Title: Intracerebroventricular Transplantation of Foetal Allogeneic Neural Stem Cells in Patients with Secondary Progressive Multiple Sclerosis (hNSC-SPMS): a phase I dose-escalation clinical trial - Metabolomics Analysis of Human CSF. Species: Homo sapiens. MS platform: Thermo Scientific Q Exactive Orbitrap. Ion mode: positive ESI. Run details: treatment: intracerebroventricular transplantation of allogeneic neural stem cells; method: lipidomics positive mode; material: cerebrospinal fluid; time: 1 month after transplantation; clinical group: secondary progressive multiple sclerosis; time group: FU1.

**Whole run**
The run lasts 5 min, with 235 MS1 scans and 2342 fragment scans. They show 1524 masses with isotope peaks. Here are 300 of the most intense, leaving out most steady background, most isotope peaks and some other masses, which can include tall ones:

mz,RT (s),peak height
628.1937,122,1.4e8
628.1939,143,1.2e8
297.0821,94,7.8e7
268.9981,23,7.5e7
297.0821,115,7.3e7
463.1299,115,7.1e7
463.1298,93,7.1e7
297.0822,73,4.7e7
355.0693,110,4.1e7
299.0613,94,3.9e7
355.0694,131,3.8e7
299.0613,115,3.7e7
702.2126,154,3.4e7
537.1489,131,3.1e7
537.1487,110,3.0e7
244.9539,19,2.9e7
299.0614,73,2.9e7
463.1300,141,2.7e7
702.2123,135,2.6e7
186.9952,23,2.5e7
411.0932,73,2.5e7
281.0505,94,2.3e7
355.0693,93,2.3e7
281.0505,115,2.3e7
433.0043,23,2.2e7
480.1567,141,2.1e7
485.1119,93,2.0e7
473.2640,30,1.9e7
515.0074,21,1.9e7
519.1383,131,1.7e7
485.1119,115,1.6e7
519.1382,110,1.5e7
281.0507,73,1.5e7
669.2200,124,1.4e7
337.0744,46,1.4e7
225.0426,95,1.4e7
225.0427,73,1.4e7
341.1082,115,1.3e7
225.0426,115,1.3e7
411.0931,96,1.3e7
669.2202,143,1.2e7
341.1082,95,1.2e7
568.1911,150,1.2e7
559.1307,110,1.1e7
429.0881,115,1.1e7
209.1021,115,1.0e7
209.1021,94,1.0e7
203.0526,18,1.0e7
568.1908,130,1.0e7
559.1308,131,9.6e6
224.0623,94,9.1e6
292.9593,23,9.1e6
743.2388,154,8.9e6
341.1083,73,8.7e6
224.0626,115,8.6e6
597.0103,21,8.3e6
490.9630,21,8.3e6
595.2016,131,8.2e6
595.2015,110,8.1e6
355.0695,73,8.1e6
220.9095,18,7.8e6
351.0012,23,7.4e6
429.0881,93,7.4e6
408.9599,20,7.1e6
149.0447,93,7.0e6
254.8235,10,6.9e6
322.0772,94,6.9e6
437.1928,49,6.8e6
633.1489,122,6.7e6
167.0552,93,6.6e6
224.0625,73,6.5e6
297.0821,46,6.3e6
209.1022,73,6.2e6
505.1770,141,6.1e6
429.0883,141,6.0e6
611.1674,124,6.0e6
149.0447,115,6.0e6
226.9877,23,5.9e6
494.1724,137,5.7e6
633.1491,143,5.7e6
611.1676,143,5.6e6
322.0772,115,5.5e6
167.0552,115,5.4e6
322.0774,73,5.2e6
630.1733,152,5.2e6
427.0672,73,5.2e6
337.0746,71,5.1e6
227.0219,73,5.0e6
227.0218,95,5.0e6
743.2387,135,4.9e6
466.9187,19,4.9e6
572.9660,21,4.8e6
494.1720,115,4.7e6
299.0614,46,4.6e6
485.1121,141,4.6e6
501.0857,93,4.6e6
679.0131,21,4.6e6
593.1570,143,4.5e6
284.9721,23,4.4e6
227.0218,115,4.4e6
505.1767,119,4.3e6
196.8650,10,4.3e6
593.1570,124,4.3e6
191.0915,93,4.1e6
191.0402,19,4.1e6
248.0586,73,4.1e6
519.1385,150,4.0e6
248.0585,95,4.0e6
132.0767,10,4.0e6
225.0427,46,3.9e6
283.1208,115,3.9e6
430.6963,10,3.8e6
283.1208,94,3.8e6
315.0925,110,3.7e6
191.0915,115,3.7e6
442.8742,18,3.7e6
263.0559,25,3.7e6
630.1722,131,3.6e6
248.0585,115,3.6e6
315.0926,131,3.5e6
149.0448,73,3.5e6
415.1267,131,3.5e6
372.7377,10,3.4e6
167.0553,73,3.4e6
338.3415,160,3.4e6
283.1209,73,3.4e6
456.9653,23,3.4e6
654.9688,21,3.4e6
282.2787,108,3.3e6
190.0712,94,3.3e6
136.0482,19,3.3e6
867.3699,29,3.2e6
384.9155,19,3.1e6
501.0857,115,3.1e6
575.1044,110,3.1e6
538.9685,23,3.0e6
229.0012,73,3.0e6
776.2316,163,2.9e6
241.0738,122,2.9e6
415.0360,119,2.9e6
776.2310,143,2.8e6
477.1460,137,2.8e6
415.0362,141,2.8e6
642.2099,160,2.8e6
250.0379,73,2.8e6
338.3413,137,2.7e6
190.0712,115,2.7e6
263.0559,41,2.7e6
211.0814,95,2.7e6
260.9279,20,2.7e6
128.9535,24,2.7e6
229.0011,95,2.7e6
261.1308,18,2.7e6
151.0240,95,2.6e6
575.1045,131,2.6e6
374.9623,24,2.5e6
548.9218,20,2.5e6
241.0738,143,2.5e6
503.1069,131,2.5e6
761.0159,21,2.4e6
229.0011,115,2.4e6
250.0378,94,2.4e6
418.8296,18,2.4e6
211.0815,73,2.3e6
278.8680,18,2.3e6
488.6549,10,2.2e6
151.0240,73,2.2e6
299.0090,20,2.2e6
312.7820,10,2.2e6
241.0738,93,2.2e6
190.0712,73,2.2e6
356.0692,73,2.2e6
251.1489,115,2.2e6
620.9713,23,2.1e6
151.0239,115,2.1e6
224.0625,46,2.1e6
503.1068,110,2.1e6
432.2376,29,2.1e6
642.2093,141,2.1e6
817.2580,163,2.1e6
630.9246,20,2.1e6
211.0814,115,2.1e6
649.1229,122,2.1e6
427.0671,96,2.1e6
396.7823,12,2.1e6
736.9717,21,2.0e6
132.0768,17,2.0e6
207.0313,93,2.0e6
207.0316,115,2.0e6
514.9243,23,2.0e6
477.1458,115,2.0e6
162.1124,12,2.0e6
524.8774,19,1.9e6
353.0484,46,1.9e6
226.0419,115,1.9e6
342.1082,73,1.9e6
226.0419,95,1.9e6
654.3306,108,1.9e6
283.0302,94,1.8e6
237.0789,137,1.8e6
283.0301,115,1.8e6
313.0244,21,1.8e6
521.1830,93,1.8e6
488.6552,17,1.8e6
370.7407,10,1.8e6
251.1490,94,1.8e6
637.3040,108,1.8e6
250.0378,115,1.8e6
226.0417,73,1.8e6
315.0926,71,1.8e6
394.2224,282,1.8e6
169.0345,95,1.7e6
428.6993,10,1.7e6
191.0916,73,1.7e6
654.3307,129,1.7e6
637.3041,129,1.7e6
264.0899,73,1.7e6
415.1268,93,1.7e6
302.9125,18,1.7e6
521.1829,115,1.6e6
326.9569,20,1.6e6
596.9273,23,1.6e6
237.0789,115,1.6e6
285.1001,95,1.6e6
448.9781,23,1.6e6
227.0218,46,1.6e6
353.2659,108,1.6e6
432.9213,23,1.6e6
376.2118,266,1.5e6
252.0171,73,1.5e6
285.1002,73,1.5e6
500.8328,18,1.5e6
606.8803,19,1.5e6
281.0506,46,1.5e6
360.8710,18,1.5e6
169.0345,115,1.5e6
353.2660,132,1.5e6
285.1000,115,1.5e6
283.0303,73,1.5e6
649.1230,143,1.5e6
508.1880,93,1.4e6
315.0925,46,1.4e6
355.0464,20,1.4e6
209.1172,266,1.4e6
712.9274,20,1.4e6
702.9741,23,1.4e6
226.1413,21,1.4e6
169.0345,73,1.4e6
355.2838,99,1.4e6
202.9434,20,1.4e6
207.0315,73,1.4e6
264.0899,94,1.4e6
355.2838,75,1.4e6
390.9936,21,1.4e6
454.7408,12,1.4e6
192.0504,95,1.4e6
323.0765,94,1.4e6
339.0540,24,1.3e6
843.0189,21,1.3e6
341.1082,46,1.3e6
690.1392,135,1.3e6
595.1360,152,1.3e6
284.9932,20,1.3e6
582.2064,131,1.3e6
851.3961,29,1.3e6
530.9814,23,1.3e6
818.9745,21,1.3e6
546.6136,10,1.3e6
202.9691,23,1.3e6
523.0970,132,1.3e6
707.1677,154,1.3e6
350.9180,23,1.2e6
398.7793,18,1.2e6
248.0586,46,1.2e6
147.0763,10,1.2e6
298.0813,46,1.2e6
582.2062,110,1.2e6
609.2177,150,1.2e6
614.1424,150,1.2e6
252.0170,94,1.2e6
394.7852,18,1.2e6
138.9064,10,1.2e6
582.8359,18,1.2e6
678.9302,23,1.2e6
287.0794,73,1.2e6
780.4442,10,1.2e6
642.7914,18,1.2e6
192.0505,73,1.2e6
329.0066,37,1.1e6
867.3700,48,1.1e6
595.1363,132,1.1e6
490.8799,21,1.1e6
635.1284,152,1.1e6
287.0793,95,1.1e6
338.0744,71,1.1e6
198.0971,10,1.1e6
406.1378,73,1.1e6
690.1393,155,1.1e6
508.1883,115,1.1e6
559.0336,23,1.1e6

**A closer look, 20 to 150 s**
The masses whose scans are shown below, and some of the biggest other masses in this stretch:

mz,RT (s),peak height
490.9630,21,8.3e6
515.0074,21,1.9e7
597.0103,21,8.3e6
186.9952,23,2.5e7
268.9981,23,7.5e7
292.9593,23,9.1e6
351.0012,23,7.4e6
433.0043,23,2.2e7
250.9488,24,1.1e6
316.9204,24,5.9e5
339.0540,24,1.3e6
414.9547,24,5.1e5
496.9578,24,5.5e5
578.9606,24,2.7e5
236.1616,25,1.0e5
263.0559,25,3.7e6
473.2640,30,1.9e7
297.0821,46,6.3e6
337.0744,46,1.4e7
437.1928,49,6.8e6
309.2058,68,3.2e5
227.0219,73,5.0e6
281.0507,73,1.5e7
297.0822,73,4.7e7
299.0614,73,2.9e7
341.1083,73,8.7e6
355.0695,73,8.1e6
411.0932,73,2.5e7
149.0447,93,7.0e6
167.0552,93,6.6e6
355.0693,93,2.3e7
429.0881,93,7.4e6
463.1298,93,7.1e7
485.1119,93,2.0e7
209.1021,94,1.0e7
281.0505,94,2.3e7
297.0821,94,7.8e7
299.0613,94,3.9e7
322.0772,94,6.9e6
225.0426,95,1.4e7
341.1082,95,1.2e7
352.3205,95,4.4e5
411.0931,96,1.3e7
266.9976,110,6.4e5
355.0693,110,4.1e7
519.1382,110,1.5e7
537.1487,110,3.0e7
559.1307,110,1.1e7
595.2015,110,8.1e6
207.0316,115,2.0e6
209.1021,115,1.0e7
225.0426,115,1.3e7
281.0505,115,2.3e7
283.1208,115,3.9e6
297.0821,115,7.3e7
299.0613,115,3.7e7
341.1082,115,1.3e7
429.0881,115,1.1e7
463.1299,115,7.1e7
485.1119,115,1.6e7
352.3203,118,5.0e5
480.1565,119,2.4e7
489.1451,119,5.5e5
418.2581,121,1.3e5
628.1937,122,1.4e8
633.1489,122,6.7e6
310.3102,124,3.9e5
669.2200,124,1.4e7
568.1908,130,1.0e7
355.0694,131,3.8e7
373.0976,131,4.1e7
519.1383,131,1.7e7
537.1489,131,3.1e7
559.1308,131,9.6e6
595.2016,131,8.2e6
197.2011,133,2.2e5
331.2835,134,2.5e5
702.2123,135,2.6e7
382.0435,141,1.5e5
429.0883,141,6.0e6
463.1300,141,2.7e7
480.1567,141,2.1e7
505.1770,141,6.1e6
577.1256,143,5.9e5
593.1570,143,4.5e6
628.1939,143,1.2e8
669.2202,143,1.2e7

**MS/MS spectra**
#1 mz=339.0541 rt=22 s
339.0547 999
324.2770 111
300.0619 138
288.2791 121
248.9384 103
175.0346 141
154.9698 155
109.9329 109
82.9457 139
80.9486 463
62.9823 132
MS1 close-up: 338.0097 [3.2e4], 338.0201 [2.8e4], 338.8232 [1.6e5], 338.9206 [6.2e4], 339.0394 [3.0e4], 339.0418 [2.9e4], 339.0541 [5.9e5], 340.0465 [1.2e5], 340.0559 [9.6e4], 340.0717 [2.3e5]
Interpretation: Likely inorganic or metal-containing ion. (p = 0.65)

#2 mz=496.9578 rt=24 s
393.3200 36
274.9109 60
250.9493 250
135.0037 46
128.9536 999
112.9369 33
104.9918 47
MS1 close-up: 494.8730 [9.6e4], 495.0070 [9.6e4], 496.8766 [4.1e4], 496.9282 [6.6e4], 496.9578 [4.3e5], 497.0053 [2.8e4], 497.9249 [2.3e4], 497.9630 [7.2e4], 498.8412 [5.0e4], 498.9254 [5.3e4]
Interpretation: Likely inorganic or metal-containing ion. (p = 0.80)

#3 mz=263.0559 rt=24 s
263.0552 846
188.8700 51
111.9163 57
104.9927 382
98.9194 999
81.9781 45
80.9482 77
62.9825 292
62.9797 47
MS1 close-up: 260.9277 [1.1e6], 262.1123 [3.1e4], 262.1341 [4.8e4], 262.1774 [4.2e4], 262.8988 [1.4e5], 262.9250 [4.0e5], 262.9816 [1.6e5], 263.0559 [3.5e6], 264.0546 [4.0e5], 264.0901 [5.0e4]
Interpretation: Likely inorganic or metal-containing ion. (p = 0.80)

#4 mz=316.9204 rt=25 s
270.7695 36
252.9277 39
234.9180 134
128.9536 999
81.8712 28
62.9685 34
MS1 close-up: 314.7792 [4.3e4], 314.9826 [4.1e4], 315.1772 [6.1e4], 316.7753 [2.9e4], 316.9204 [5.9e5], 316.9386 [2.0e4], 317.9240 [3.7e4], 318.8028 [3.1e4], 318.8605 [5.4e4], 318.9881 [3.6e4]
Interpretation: Likely inorganic or metal-containing ion. (p = 0.80)

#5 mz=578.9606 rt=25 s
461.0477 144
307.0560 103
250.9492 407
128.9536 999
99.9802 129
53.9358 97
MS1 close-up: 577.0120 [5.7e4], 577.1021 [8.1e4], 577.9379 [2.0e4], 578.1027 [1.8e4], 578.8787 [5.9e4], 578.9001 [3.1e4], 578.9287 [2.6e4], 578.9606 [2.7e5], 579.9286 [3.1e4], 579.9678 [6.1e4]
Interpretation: Likely inorganic or metal-containing ion. (p = 0.65)

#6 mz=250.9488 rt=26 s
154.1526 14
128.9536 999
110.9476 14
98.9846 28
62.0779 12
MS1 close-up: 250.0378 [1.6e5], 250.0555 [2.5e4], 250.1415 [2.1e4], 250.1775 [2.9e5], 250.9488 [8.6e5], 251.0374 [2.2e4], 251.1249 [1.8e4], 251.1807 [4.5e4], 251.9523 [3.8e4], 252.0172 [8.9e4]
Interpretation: Likely inorganic or metal-containing ion. (p = 0.65)

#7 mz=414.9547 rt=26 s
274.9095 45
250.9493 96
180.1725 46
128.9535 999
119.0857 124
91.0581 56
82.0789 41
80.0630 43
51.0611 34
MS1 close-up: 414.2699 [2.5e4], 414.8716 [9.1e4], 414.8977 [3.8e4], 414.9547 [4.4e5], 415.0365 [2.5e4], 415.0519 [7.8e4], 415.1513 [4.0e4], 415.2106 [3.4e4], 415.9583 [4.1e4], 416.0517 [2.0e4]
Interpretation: Likely inorganic or metal-containing ion. (p = 0.80)

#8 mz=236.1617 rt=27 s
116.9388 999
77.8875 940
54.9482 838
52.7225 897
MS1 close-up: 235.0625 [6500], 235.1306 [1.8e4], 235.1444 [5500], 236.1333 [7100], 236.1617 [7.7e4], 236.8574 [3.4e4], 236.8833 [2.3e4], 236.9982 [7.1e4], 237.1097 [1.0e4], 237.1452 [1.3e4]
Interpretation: Tentative composition C12H23NNaO2+. This ion alone may not settle the call. Some main peaks are unassigned, so the spectrum may be mixed.

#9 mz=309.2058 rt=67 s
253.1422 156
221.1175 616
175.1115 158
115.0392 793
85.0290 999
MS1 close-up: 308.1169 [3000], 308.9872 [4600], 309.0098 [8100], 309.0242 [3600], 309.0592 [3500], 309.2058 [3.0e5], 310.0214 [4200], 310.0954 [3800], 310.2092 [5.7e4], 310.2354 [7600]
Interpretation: C18H29O4+; most likely C18H28O4 as [M+H]+. No structure assigned. (p = 0.82).
Fragment ions: 221.1175 C13H17O3+ (C5H12O lost) | 175.1115 C12H15O+ | 115.0392 C5H7O3+ | 85.0290 C4H5O2+

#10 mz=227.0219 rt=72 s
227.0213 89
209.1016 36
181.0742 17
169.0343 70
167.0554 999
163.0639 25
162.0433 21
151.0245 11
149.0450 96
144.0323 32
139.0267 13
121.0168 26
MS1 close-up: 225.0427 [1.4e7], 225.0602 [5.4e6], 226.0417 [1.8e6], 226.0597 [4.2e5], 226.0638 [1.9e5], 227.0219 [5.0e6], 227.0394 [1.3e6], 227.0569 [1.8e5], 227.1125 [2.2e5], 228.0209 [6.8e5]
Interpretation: Likely siloxane background ion. (p = 0.95)

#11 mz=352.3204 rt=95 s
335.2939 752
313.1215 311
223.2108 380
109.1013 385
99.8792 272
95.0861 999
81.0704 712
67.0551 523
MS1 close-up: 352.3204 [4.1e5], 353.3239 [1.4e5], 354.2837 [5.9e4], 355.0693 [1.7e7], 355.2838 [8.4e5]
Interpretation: Ion formula C22H42NO2+; adduct and structure open. (p = 0.99).
Fragment ions: 335.2939 C22H39O2+ (NH3 lost) | 109.1013 C8H13+ | 95.0861 C7H11+ | 81.0704 C6H9+ | 67.0551 C5H7+

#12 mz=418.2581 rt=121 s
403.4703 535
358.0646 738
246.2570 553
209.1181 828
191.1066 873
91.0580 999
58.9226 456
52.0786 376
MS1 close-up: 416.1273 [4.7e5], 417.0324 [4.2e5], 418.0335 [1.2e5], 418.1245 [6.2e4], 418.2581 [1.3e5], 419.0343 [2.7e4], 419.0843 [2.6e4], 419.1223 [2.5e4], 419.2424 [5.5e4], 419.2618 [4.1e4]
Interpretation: Tentative composition C24H36NO5+. Some main peaks are unassigned, so the spectrum may be mixed. The spectrum may be mixed.

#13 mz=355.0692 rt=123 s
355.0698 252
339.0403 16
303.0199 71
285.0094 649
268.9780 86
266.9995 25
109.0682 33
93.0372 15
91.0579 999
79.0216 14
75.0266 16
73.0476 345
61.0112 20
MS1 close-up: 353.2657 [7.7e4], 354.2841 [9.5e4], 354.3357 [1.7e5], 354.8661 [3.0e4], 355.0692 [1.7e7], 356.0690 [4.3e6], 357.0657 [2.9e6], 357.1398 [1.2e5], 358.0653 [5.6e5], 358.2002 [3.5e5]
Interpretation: Likely siloxane background ion. (p = 0.95)

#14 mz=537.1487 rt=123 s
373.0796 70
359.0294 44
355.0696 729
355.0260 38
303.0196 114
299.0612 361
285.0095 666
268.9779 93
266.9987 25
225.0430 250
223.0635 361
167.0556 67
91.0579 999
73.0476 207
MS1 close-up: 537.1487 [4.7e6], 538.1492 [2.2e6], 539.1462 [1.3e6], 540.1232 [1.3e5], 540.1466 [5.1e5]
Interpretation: Likely siloxane background ion. (p = 0.95)

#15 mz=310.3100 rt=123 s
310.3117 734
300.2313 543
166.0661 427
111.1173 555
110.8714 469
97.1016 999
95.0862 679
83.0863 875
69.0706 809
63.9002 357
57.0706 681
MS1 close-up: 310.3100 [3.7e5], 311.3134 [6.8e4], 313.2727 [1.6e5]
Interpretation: Ion formula C20H40NO+; adduct and structure open. (p = 0.98). Likely class: Fatty Acyls.
Fragment ions: 310.3117 precursor | 111.1173 C8H15+ | 97.1016 C7H13+ | 95.0862 C7H11+ | 83.0863 C6H11+ | 69.0706 C5H9+ | 57.0706 C4H9+

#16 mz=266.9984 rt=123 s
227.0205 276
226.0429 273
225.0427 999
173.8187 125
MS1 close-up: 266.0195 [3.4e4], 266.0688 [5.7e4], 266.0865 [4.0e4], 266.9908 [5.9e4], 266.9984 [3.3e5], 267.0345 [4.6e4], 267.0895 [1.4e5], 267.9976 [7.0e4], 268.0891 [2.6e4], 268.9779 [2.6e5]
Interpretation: Likely siloxane background ion. (p = 0.95)

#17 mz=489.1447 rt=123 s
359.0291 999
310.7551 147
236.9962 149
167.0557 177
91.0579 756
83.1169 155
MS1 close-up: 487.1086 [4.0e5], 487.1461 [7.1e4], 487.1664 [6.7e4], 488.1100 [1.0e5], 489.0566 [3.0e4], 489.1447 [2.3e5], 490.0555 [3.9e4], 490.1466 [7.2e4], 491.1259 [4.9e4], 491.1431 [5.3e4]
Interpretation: Likely siloxane background ion. (p = 0.95)

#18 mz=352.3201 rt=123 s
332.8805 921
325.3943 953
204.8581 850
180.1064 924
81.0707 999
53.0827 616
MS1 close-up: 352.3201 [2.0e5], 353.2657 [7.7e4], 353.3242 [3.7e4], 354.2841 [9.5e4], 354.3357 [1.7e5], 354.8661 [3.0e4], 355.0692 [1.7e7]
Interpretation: Ion formula C22H42NO2+; adduct and structure open. A better scan would help confirm this. Some main peaks are unassigned, so the spectrum may be mixed.

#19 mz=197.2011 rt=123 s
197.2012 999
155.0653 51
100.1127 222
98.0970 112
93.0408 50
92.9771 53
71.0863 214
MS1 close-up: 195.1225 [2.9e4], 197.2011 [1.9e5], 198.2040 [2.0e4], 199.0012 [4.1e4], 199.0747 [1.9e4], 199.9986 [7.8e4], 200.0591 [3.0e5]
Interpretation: Tentative composition C12H25N2+. (p = 0.81).
Fragment ions: 197.2012 precursor | 100.1127 C6H14N+ (C6H11N lost) | 98.0970 C6H12N+ (C6H13N lost) | 71.0863 C5H11+

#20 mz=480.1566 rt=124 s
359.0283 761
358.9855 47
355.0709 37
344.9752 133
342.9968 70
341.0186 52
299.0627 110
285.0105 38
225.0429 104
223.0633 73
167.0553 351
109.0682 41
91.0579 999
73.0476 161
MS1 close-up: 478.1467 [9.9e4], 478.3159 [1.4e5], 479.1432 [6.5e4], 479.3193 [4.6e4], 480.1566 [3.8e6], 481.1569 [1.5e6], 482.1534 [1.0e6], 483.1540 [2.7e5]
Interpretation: Likely siloxane background ion. (p = 0.95)

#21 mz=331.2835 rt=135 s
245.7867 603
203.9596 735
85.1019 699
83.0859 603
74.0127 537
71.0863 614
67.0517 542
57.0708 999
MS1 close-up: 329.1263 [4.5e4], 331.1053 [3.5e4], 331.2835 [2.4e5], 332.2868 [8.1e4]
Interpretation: Ion formula C19H39O4+; adduct and structure open. (p = 0.92).
Fragment ions: 85.1019 C6H13+ | 83.0859 C6H11+ | 71.0863 C5H11+ | 57.0708 C4H9+

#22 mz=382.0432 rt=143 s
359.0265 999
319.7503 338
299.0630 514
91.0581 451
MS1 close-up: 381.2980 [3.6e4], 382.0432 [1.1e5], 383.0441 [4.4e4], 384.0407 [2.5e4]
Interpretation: Likely siloxane background ion. (p = 0.95)

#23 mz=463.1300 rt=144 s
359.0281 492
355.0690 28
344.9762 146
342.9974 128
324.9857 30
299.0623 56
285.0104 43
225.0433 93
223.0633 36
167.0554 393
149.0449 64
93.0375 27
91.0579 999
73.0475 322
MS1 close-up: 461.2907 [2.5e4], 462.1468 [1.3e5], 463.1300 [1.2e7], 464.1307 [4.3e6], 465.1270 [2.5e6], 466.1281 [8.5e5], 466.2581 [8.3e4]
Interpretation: Likely siloxane background ion. (p = 0.90)

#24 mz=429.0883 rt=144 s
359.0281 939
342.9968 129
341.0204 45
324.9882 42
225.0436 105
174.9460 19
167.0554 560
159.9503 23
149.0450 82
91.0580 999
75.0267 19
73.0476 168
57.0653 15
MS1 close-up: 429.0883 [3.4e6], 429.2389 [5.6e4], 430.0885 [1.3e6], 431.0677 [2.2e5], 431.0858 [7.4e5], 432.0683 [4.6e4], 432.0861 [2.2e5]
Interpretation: Likely siloxane background ion. (p = 0.95)

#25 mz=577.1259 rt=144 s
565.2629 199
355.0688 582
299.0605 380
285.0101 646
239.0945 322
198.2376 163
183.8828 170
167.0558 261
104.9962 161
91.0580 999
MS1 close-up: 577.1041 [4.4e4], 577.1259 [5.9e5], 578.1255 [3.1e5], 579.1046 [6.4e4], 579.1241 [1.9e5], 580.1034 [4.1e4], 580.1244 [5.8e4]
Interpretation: Likely siloxane background ion. (p = 0.95)

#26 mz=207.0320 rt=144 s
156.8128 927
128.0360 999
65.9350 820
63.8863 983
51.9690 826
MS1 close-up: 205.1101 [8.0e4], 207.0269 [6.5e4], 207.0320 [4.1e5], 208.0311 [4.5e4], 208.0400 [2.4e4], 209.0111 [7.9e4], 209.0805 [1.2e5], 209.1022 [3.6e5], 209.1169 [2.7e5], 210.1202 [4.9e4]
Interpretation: Likely inorganic or metal-containing ion. (p = 0.65)

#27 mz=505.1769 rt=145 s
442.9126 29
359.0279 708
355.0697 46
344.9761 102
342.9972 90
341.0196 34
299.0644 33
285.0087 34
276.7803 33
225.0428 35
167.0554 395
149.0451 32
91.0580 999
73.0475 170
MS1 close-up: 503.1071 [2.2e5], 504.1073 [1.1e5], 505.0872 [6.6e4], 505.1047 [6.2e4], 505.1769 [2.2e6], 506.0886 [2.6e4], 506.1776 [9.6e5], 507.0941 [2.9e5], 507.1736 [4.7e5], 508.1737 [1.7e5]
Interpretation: Likely siloxane background ion. (p = 0.95)

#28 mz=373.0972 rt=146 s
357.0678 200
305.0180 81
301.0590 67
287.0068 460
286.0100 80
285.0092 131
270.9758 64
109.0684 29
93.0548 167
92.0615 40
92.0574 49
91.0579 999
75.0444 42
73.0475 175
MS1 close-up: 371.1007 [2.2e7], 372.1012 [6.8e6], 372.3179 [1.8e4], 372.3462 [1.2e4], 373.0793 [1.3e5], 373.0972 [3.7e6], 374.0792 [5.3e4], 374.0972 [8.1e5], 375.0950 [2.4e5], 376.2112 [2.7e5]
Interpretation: Likely siloxane background ion. A better scan would help confirm this. (p = 0.93)

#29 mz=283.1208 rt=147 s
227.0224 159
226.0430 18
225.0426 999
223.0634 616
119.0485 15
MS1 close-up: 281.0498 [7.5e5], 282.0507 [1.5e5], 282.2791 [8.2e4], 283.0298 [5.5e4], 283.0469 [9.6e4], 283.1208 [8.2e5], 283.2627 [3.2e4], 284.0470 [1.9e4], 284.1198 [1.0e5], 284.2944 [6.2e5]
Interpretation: Likely siloxane background ion. (p = 0.95)

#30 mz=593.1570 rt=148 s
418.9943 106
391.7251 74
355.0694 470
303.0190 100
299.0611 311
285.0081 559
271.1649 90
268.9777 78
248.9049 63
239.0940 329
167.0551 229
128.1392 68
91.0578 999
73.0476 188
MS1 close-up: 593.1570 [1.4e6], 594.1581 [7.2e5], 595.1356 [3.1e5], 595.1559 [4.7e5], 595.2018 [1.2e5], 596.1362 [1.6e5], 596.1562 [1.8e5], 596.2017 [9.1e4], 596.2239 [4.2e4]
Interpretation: Likely siloxane background ion. (p = 0.95)

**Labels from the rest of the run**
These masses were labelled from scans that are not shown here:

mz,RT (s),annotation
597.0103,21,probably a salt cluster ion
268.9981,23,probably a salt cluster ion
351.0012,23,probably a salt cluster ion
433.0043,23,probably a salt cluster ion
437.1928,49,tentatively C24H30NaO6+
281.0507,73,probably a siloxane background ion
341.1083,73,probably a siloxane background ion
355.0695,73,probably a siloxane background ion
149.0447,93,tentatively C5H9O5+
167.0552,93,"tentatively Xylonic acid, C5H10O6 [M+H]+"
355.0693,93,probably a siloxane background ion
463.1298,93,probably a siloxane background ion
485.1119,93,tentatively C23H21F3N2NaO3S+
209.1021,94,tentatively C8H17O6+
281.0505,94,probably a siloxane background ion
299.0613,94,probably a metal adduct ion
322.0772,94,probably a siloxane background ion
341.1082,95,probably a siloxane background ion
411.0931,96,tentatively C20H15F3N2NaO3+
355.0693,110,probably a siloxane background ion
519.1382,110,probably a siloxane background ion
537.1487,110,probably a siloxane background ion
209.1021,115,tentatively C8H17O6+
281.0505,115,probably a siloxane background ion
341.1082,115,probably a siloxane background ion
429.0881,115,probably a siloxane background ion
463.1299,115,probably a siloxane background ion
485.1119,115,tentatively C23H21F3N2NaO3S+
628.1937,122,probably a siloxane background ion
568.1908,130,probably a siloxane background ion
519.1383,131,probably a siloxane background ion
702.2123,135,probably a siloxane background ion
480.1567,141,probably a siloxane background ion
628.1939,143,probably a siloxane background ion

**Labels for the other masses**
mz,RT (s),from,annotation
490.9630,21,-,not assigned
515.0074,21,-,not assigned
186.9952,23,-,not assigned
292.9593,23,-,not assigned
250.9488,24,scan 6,probably an inorganic or metal-containing ion
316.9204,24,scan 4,probably an inorganic or metal-containing ion
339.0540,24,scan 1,probably an inorganic or metal-containing ion
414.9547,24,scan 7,probably an inorganic or metal-containing ion
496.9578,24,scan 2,probably an inorganic or metal-containing ion
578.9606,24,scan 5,probably an inorganic or metal-containing ion
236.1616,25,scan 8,tentatively C12H23NNaO2+ (the spectrum may be mixed)
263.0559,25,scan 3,probably an inorganic or metal-containing ion
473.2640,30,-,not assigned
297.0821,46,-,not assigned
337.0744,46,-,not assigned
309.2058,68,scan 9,probably C18H28O4 [M+H]+
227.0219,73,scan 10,probably a siloxane background ion
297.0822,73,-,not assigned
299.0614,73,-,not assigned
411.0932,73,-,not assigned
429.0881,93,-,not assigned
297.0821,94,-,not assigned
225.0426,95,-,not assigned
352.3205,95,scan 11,C22H42NO2+
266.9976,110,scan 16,probably a siloxane background ion
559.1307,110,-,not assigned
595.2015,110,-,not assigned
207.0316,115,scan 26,probably an inorganic or metal-containing ion
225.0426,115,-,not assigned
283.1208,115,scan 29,probably a siloxane background ion
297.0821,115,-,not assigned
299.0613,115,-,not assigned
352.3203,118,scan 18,probably C22H42NO2+ (the spectrum may be mixed)
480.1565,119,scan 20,probably a siloxane background ion
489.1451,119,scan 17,probably a siloxane background ion
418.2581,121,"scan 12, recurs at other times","tentatively C24H36NO5+ (the spectrum may be mixed) (perhaps background, or a peak's tail)"
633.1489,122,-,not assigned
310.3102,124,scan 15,C20H40NO+
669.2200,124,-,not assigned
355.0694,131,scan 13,probably a siloxane background ion
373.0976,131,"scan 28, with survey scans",probably an isotope peak of 371.1007
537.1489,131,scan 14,probably a siloxane background ion
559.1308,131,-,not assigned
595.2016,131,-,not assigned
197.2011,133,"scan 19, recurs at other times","tentatively C12H25N2+ (perhaps background, or a peak's tail)"
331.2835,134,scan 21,C19H39O4+
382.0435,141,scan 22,probably a siloxane background ion
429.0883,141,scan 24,probably a siloxane background ion
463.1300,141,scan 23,probably a siloxane background ion
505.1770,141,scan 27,probably a siloxane background ion
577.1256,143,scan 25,probably a siloxane background ion
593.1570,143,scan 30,probably a siloxane background ion
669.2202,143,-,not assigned